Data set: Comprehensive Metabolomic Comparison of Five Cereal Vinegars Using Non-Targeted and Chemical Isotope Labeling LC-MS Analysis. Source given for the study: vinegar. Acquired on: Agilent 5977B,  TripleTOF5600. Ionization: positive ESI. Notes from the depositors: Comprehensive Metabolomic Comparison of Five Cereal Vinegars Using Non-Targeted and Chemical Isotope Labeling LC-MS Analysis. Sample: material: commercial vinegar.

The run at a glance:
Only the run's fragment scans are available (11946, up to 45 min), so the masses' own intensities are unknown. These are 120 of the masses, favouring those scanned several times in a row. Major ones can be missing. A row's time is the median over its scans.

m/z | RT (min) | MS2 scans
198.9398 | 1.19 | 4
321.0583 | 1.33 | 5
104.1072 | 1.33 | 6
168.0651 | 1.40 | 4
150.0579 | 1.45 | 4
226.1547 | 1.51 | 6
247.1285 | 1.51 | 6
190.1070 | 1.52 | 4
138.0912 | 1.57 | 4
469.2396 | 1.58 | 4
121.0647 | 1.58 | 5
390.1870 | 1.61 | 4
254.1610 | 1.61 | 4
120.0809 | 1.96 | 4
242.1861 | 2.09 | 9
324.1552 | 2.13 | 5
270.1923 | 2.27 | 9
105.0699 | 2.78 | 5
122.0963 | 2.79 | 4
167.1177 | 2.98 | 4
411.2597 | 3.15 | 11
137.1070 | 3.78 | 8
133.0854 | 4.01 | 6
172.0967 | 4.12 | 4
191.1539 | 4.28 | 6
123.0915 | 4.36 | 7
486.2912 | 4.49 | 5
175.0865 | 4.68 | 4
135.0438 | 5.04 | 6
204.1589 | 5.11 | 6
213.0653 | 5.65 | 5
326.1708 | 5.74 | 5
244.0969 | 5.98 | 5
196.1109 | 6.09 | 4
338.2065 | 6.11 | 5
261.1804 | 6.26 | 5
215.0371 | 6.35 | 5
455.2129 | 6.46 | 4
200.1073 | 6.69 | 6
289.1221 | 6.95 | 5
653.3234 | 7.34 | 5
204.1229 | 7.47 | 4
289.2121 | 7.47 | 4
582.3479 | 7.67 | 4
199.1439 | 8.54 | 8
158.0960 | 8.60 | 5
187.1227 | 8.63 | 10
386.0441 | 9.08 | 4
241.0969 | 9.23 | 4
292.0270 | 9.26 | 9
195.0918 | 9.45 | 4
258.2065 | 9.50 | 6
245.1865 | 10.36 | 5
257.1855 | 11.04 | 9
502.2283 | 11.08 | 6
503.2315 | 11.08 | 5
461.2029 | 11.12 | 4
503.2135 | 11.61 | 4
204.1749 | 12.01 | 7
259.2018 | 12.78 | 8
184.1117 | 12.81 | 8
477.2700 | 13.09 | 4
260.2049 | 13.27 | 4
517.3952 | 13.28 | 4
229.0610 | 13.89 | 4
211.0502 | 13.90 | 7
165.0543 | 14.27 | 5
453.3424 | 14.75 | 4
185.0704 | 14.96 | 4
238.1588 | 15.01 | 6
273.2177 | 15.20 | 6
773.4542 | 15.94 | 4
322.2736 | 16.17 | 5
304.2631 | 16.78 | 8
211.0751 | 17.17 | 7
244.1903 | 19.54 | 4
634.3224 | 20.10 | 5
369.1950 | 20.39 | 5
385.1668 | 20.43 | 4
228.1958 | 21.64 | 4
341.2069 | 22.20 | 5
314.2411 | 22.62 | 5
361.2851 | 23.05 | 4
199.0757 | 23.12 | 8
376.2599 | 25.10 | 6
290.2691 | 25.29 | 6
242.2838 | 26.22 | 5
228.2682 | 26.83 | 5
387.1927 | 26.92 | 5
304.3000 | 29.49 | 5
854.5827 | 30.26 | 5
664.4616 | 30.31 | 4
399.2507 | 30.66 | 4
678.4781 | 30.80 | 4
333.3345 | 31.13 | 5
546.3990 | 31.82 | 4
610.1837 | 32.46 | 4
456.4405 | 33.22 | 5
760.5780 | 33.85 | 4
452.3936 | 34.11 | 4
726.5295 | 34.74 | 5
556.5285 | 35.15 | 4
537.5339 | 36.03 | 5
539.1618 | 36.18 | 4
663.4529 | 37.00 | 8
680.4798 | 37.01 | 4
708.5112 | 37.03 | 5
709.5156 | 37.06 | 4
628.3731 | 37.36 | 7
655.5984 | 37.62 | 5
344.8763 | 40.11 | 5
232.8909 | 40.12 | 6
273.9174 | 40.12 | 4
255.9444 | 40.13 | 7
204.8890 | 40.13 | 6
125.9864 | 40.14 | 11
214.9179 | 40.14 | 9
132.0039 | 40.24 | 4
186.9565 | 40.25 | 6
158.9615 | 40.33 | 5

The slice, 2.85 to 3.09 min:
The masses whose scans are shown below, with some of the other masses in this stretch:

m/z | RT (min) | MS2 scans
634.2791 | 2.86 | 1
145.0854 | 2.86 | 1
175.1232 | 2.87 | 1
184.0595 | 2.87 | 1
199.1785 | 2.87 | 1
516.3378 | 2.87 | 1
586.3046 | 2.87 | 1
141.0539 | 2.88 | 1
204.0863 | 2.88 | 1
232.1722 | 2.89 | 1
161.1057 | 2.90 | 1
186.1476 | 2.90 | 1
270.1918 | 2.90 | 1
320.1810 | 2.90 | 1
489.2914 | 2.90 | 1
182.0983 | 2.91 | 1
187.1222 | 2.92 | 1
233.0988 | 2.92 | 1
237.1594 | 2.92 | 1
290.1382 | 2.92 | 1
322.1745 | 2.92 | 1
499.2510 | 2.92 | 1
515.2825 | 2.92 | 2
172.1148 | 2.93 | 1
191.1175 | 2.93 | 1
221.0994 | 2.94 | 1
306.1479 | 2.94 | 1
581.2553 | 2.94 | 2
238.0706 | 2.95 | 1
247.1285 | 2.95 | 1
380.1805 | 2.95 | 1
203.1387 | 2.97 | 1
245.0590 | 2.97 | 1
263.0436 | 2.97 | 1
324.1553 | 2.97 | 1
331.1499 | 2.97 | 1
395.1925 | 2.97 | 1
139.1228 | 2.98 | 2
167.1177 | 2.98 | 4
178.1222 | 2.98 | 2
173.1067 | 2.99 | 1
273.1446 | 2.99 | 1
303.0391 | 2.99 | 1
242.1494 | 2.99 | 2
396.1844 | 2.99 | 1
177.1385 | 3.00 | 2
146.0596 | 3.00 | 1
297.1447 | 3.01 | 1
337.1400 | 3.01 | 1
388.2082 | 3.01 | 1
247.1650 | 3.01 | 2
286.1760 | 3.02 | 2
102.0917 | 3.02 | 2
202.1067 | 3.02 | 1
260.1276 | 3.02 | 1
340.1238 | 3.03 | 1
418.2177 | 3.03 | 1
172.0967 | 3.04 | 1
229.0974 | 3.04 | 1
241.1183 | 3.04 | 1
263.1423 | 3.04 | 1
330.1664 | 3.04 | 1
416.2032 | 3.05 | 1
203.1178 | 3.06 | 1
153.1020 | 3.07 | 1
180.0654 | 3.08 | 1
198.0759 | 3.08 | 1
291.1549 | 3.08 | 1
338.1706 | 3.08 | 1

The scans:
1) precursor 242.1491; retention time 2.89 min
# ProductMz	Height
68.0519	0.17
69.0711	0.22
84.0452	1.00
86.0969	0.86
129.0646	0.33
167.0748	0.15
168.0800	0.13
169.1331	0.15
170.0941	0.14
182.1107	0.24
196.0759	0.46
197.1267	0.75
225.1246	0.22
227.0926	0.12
Likely formula C11H19N3O3 ([M+H]+, ion C11H20N3O3+). (p = 0.82). Likely class: Carboxylic acids and derivatives.
Fragment ions:
m/z 225.1246 C11H17N2O3+ (loss of NH3)
m/z 169.1331 C9H17N2O+ (loss of C2H3NO2)
m/z 86.0969 C5H12N+
m/z 84.0452 C4H6NO+
m/z 69.0711 C5H9+

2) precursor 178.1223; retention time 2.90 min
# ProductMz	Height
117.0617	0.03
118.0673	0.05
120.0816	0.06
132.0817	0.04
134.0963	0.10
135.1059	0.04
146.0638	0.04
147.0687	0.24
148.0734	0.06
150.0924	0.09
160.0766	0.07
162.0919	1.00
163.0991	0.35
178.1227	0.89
Likely formula C11H15NO ([M+H]+, ion C11H16NO+). (p = 0.73).
Fragment ions:
m/z 178.1227 precursor
m/z 163.0991 C10H13NO+•
m/z 162.0919 C10H12NO+ (loss of CH4)
m/z 150.0924 C9H12NO+ (loss of C2H4)
m/z 134.0963 C9H12N+ (loss of C2H4O)
m/z 120.0816 C8H10N+ (loss of C3H6O)

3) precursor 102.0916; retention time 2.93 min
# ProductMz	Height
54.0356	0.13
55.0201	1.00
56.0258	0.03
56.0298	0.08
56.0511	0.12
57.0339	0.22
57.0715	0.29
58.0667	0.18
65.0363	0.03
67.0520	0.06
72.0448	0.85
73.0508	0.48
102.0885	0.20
Tentative composition C5H12NO+. This spectrum alone may not be enough to confirm it.

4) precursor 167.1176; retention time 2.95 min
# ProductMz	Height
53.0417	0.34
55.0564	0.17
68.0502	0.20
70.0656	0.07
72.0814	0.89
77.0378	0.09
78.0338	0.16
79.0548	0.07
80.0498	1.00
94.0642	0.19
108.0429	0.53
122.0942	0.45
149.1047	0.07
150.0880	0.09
Likely formula C9H14N2O ([M+H]+, ion C9H15N2O+). (p = 0.99).
Fragment ions:
m/z 94.0642 C6H8N+ (loss of C3H7NO)
m/z 80.0498 C5H6N+ (loss of C4H9NO)
m/z 79.0548 C6H7+ (loss of C3H8N2O)
m/z 78.0338 C5H4N+ (loss of C4H11NO)
m/z 77.0378 C6H5+ (loss of C3H10N2O)
m/z 72.0814 C4H10N+ (loss of C5H5NO)
m/z 70.0656 C4H8N+ (loss of C5H7NO)
m/z 68.0502 C4H6N+ (loss of C5H9NO)

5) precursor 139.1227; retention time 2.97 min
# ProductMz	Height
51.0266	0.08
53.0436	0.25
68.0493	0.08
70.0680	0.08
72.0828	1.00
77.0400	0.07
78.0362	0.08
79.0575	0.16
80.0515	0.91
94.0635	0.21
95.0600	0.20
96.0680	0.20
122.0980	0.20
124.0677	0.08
Tentative composition C8H15N2+. A better scan would help confirm this. Some main peaks are unassigned, so the spectrum may be mixed.

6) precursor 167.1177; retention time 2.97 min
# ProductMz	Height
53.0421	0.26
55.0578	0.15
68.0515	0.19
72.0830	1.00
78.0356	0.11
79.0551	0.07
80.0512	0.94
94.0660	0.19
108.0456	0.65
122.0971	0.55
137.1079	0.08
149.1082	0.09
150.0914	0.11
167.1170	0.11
Ion formula C9H15N2O+; adduct and structure open. This ion alone may not settle the call. Some main peaks are unassigned, so the spectrum may be mixed.

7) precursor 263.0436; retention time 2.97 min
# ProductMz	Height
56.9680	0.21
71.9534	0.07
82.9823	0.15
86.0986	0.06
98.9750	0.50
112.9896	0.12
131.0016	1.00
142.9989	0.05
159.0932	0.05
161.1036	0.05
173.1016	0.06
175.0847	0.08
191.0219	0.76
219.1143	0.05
Precursor loses C5H8O4 to 131.0016. Small ions: 142.9989 C5H3O5+. No confident formula. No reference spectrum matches.

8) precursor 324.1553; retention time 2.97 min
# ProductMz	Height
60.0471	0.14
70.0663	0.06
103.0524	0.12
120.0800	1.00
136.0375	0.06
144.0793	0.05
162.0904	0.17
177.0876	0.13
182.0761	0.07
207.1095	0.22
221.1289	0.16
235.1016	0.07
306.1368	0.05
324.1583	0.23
Tentative composition C15H22N3O5+. (p = 0.57).
Possible structures for C15H21N3O5 [M+H]+ (probability):
Phe-Ser-Ala, CC(NC(=O)C(CO)NC(=O)C(N)Cc1ccccc1)C(=O)O (0.15)
Ser-Phe-Ala, CC(NC(=O)C(Cc1ccccc1)NC(=O)C(N)CO)C(=O)O (0.10)
Ala-Ser-Phe, CC(N)C(=O)NC(CO)C(=O)NC(Cc1ccccc1)C(=O)O (0.06)
Ala-Phe-Ser, CC(N)C(=O)NC(Cc1ccccc1)C(=O)NC(CO)C(=O)O (0.05)
Phe-Ala-Ser, CC(NC(=O)C(N)Cc1ccccc1)C(=O)NC(CO)C(=O)O (0.04)
other (0.60)
Fragment ions:
m/z 324.1583 precursor
m/z 221.1289 C12H17N2O2+
m/z 177.0876 C6H13N2O4+
m/z 120.0800 C8H10N+
m/z 70.0663 C4H8N+

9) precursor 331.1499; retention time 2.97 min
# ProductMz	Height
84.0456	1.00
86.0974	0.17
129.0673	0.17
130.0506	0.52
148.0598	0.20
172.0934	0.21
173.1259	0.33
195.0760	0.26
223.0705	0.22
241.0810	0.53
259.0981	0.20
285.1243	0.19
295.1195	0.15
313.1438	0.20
Small ions: 130.0506 C5H8NO3+, 86.0974 C5H12N+, 84.0456 C4H6NO+. Commonly read as 86.0974 (leucine or isoleucine immonium), 84.0456 (glutamate or glutamine fragment), though other structures fit. Candidate ion formulas, none certain: C14H23N2O7+, score 0.13. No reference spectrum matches.

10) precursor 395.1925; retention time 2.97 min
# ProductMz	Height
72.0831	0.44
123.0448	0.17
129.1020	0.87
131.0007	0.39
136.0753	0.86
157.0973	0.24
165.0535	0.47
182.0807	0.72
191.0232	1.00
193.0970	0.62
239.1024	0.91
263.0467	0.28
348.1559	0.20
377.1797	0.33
Likely formula C18H26N4O6 ([M+H]+, ion C18H27N4O6+). (p = 1.00). Likely class: Polypeptides.
Possible structures for C18H26N4O6 [M+H]+ (probability):
CC(C)C(NC(=O)CN)C(=O)NCC(=O)NC(Cc1ccc(O)cc1)C(=O)O (in silico) (0.14)
other (0.86)
Fragment ions:
m/z 348.1559 C17H22N3O5+ (loss of CH5NO)
m/z 239.1024 C11H15N2O4+
m/z 193.0970 C10H13N2O2+
m/z 182.0807 C9H12NO3+
m/z 165.0535 C7H7N3O2+•
m/z 157.0973 C7H13N2O2+
m/z 136.0753 C8H10NO+
m/z 129.1020 C6H13N2O+
m/z 123.0448 C7H7O2+

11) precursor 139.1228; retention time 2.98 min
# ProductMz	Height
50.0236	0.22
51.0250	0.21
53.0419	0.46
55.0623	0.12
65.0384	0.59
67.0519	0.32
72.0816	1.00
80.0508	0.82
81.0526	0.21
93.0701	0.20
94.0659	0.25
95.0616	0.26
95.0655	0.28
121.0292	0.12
Likely formula C8H14N2 ([M+H]+, ion C8H15N2+).

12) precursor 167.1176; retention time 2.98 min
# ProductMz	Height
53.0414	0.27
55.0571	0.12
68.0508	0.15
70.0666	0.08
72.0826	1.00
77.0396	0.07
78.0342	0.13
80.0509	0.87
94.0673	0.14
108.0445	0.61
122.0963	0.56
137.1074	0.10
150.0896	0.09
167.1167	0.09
Tentative composition C9H15N2O+. This ion alone may not settle the call.

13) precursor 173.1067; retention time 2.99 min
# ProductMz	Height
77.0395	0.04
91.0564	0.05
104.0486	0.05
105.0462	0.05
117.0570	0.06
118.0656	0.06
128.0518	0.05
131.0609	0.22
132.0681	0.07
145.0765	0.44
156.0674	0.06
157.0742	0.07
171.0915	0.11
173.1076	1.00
Ion formula C11H13N2+; adduct and structure open. (p = 1.00).
Fragment ions:
m/z 173.1076 precursor
m/z 145.0765 C9H9N2+ (loss of C2H4)
m/z 132.0681 C8H8N2+•
m/z 131.0609 C8H7N2+ (loss of C3H6)
m/z 118.0656 C8H8N+ (loss of C3H5N)
m/z 117.0570 C8H7N+•
m/z 104.0486 C7H6N+ (loss of C4H7N)
m/z 77.0395 C6H5+ (loss of C5H8N2)

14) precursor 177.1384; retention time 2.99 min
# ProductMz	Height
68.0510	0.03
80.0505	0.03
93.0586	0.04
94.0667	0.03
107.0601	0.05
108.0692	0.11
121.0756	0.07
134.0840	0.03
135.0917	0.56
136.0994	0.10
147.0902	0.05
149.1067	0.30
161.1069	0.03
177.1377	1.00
Likely formula C11H16N2 ([M+H]+, ion C11H17N2+). (p = 0.99).
Possible structures for C11H16N2 [M+H]+ (probability):
1,2,3,4,6,7,8,9-octahydropyrido[1,2-a]benzimidazole, C1CCc2c(nc3n2CCCC3)C1 (0.19)
other (0.81)
Fragment ions:
m/z 177.1377 precursor
m/z 161.1069 C10H13N2+ (loss of CH4)
m/z 149.1067 C9H13N2+ (loss of C2H4)
m/z 136.0994 C8H12N2+•
m/z 135.0917 C8H11N2+ (loss of C3H6)
m/z 121.0756 C7H9N2+ (loss of C4H8)
m/z 108.0692 C6H8N2+•
m/z 107.0601 C6H7N2+ (loss of C5H10)
m/z 80.0505 C5H6N+ (loss of C6H11N)

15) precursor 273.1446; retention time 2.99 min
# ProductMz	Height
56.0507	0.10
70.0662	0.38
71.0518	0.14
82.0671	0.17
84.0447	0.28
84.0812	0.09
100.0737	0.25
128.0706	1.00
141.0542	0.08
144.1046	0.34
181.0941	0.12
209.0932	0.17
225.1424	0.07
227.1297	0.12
Likely formula C12H20N2O5 ([M+H]+, ion C12H21N2O5+). (p = 0.93).
Fragment ions:
m/z 209.0932 C10H13N2O3+
m/z 141.0542 C7H9O3+
m/z 128.0706 C6H10NO2+
m/z 84.0812 C5H10N+
m/z 84.0447 C4H6NO+
m/z 70.0662 C4H8N+
m/z 56.0507 C3H6N+

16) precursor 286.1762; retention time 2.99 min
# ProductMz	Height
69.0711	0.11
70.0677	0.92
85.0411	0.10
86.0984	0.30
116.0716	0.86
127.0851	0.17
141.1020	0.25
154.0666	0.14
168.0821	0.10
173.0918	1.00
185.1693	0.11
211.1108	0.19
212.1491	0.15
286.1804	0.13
Likely formula C13H23N3O4 ([M+H]+, ion C13H24N3O4+). (p = 0.93).
Possible structures for C13H23N3O4 [M+H]+ (probability):
CC(C)CC(N)C(=O)NCC(=O)N1CCCC1C(=O)O (0.20)
Ile-Gly-Pro, CCC(C)C(N)C(=O)NCC(=O)N1CCCC1C(=O)O (0.16)
Leu-Pro-Gly, CC(C)CC(N)C(=O)N1CCCC1C(=O)NCC(=O)O (0.06)
Ile-Pro-Gly, CCC(C)C(N)C(=O)N1CCCC1C(=O)NCC(=O)O (0.05)
other (0.53)
Fragment ions:
m/z 173.0918 C7H13N2O3+
m/z 168.0821 C12H10N+
m/z 154.0666 C11H8N+
m/z 141.1020 C7H13N2O+
m/z 116.0716 C5H10NO2+
m/z 69.0711 C5H9+

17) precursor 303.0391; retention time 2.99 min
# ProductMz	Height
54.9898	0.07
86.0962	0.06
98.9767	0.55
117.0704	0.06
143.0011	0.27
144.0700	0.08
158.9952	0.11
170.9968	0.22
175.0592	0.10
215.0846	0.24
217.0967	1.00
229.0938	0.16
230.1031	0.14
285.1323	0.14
Precursor loses C5H8O4 to 170.9968. Small ions: 86.0962 C5H12N+. No confident formula. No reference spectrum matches.

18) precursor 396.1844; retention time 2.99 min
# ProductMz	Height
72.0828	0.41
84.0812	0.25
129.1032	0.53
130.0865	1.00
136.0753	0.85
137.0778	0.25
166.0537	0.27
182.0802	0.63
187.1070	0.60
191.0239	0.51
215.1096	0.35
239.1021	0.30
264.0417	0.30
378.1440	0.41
Small ions: 129.1032 C6H13N2O+, 84.0812 C5H10N+. Commonly read as 84.0812 (lysine or pipecolate immonium), though other structures fit. No confident formula. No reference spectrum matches.

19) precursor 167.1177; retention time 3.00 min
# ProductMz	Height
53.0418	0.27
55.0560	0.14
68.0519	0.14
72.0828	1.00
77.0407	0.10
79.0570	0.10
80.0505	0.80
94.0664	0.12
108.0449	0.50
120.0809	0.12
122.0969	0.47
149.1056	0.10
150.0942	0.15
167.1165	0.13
Ion formula C9H15N2O+; adduct and structure open. This ion alone may not settle the call. (p = 0.95).
Fragment ions:
m/z 167.1165 precursor
m/z 122.0969 C8H12N+ (loss of CH3NO)
m/z 120.0809 C8H10N+ (loss of CH5NO)
m/z 108.0449 C6H6NO+ (loss of C3H9N)
m/z 94.0664 C6H8N+ (loss of C3H7NO)
m/z 80.0505 C5H6N+ (loss of C4H9NO)

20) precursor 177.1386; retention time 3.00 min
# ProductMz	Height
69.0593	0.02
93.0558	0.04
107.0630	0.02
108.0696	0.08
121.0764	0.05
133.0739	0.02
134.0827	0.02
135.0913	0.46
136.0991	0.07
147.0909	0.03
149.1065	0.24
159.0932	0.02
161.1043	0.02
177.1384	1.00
Tentative composition C11H17N2+. This spectrum alone may not be enough to confirm it. (p = 0.70).
Possible structures for C11H16N2 [M+H]+ (probability):
1,2,3,4,6,7,8,9-octahydropyrido[1,2-a]benzimidazole, C1CCc2c(nc3n2CCCC3)C1 (0.14)
other (0.86)
Fragment ions:
m/z 177.1384 precursor
m/z 147.0909 C9H11N2+ (loss of C2H6)
m/z 136.0991 C8H12N2+•
m/z 135.0913 C8H11N2+ (loss of C3H6)
m/z 121.0764 C7H9N2+ (loss of C4H8)

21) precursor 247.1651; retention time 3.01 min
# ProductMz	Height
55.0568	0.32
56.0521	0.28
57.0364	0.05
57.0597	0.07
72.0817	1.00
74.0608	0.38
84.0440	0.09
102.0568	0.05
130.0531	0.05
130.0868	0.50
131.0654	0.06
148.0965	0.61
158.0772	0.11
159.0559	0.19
[M+H]+ of C11H22N2O4; probably CCOC(=O)C(NC(=O)C(N)C(C)C)C(C)O or a near isomer. (p = 0.73). Likely class: Carboxylic acids and derivatives.
Fragment ions:
m/z 148.0965 C6H14NO3+ (loss of C5H9NO)
m/z 130.0868 C6H12NO2+
m/z 84.0440 C4H6NO+
m/z 74.0608 C3H8NO+
m/z 72.0817 C4H10N+

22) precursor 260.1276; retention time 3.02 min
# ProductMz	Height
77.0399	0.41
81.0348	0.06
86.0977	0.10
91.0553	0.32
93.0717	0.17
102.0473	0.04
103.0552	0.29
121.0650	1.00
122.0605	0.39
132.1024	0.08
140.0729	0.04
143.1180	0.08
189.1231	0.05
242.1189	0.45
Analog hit: Ritodrine | CC(NCCc1ccc(O)cc1)C(O)c1ccc(O)cc1 | [M+H]+ | delta -28.0313 | -C2H4. 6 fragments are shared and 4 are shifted. Formula C15H17NO3, [M+H]+. The formula is firmer than the structure.
Fragment ions:
m/z 242.1189 C15H16NO2+ (loss of H2O)
m/z 122.0605 C7H8NO+
m/z 121.0650 C8H9O+
m/z 103.0552 C8H7+
m/z 91.0553 C7H7+
m/z 81.0348 C5H5O+
m/z 77.0399 C6H5+

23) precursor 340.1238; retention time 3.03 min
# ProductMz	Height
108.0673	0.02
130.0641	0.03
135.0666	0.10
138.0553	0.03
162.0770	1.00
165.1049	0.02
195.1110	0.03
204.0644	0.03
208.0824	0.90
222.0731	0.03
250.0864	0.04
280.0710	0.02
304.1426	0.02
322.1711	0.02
Likely formula C13H17N5O6 ([M+H]+, ion C13H18N5O6+). (p = 0.76). Likely class: Purine nucleosides.
Possible structures for C13H17N5O6 [M+H]+ (probability):
Loxoribine, C=CCn1c(=O)n(C2OC(CO)C(O)C2O)c2nc(N)nc(O)c21 (0.16)
O=C(O)CNCc1ncnc2c1ncn2C1OC(CO)C(O)C1O (0.03)
other (0.81)

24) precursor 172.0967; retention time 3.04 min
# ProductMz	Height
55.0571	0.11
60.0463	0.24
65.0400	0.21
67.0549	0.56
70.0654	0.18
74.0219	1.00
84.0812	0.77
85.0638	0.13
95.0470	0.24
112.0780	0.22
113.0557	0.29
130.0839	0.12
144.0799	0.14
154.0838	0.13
Tentative composition C8H14NO3+. This spectrum alone may not be enough to confirm it. Some main peaks are unassigned, so the spectrum may be mixed.

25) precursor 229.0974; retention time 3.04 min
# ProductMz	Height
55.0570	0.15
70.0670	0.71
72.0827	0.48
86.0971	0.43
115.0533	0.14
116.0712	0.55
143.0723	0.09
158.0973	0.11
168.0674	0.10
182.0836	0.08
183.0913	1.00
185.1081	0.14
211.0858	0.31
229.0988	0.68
Likely formula C13H12N2O2 ([M+H]+, ion C13H13N2O2+).

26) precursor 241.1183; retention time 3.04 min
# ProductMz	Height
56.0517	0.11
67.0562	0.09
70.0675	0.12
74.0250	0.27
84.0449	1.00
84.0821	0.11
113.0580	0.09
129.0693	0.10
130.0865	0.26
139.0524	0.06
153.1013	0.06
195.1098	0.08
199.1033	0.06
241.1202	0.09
Ion formula C11H17N2O4+; adduct and structure open. (p = 1.00). Likely class: Carboxylic acids and derivatives.
Fragment ions:
m/z 241.1202 precursor
m/z 130.0865 C6H12NO2+
m/z 129.0693 C10H9+
m/z 84.0821 C5H10N+
m/z 84.0449 C4H6NO+
m/z 74.0250 C2H4NO2+

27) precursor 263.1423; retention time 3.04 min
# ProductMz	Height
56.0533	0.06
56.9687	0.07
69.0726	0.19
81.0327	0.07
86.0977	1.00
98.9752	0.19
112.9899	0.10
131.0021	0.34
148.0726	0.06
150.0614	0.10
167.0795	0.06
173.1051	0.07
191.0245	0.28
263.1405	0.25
Likely formula C11H22N2O3S ([M+H]+, ion C11H23N2O3S+).

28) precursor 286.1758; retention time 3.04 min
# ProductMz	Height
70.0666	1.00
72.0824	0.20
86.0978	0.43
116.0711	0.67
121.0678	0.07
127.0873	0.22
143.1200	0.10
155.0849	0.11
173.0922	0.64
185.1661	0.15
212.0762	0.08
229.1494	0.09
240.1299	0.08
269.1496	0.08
Likely formula C13H23N3O4 ([M+H]+, ion C13H24N3O4+). (p = 0.92). Likely class: Polypeptides. A better scan would help confirm this.
Fragment ions:
m/z 269.1496 C13H21N2O4+ (loss of NH3)
m/z 185.1661 C10H21N2O+
m/z 173.0922 C7H13N2O3+
m/z 155.0849 C12H11+
m/z 127.0873 C6H11N2O+
m/z 116.0711 C5H10NO2+
m/z 86.0978 C5H12N+

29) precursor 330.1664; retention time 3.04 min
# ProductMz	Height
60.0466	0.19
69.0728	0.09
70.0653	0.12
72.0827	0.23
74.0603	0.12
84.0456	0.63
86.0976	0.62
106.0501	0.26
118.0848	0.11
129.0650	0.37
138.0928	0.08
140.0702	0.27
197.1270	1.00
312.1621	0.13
Ion formula C14H24N3O6+; adduct and structure open. (p = 0.96).
Possible structures (probability):
Glu-Ile-Ser, CCC(C)C(NC(=O)C(N)CCC(=O)O)C(=O)NC(CO)C(=O)O as [M+H-H2O]+ (0.09)
CCC(C)C(NC(=O)C1CCC(=O)N1)C(=O)NC(CO)C(=O)O as [M+H]+ (in silico) (0.06)
other (0.85)
Fragment ions:
m/z 140.0702 C7H10NO2+
m/z 138.0928 C8H12NO+
m/z 129.0650 C5H9N2O2+
m/z 106.0501 C3H8NO3+
m/z 86.0976 C5H12N+
m/z 84.0456 C4H6NO+
m/z 74.0603 C3H8NO+
m/z 70.0653 C4H8N+

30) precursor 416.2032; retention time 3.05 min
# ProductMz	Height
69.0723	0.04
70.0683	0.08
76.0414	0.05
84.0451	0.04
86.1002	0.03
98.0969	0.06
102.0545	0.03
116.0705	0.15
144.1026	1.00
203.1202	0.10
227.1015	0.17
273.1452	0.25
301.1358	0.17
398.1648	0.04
Tentative composition C18H30N3O8+. (p = 0.61).
Fragment ions:
m/z 273.1452 C12H21N2O5+
m/z 144.1026 C7H14NO2+
m/z 116.0705 C5H10NO2+
m/z 98.0969 C6H12N+
m/z 84.0451 C4H6NO+

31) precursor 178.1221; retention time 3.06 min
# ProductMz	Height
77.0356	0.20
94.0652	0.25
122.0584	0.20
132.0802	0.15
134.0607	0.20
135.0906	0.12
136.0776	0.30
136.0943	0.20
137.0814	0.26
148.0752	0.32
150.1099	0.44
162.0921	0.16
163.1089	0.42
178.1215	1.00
Precursor loses C2H6O to 132.0802. Small ions: 94.0652 C6H8N+. No confident formula. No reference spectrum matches.

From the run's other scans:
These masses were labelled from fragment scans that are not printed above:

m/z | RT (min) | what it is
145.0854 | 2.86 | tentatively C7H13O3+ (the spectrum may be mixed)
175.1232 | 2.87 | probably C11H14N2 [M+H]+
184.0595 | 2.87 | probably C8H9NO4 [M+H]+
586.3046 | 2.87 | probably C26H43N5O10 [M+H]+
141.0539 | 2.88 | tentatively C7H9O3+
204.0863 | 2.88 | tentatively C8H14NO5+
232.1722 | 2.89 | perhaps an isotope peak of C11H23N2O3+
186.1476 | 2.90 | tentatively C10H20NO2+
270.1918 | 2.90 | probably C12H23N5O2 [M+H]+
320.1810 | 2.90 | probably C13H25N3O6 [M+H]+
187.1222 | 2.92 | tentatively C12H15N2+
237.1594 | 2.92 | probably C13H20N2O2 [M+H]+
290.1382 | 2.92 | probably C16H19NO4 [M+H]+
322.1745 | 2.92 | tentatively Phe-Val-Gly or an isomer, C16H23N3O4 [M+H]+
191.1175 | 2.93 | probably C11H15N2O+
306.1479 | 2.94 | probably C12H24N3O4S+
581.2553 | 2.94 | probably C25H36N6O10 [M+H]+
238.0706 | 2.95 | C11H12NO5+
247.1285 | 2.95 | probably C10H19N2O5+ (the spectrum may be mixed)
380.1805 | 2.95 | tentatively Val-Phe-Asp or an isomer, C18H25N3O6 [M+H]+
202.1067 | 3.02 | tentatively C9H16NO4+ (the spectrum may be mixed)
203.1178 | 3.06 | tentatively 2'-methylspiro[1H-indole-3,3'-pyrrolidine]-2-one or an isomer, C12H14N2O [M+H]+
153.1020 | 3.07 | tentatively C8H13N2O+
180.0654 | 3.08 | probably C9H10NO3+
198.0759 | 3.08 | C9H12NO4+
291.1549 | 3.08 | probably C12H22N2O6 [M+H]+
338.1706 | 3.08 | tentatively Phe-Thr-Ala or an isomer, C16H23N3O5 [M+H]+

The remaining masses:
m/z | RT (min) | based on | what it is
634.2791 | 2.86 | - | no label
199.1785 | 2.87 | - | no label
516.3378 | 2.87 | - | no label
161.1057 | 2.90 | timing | probably [M+Na]+ of the molecule that gives 139.1228 (C8H14N2)
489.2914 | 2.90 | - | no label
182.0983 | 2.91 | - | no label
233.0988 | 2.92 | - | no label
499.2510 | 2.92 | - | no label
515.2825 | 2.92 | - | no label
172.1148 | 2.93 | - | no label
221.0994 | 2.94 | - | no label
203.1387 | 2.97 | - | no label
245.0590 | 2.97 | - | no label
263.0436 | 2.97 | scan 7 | no label
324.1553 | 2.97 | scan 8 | tentatively C15H22N3O5+
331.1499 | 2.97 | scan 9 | no label
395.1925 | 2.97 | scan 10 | probably C18H26N4O6 [M+H]+
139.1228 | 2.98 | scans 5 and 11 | probably C8H14N2 [M+H]+
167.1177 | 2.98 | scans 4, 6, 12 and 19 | probably C9H14N2O [M+H]+
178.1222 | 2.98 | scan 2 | probably C11H15NO [M+H]+
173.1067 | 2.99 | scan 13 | C11H13N2+
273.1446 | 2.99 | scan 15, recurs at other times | probably C12H20N2O5 [M+H]+ (perhaps background, or a peak's tail)
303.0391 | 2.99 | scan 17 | no label
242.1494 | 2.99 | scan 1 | probably C11H19N3O3 [M+H]+
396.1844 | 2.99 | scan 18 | no label
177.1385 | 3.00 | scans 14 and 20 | probably C11H16N2 [M+H]+
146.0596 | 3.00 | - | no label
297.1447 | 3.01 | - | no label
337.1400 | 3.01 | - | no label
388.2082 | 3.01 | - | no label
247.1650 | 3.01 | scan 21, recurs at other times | likely CCOC(=O)C(NC(=O)C(N)C(C)C)C(C)O or an isomer, C11H22N2O4 [M+H]+ (perhaps background, or a peak's tail)
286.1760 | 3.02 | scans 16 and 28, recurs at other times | probably C13H23N3O4 [M+H]+ (perhaps background, or a peak's tail)
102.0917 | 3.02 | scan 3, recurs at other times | tentatively C5H12NO+ (perhaps background, or a peak's tail)
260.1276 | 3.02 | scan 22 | probably C15H17NO3 [M+H]+
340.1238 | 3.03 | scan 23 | probably C13H17N5O6 [M+H]+
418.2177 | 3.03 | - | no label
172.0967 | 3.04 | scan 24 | tentatively C8H14NO3+ (the spectrum may be mixed)
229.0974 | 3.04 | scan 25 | probably C13H12N2O2 [M+H]+
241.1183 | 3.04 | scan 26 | C11H17N2O4+
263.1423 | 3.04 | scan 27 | probably C11H22N2O3S [M+H]+
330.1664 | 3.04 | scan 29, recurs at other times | C14H24N3O6+ (perhaps background, or a peak's tail)
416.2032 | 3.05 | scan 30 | tentatively C18H30N3O8+

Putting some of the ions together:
- At 2.98 min, 2 masses probably come from one molecule, C8H14N2: 139.1228 [M+H]+ and 161.1057 [M+Na]+.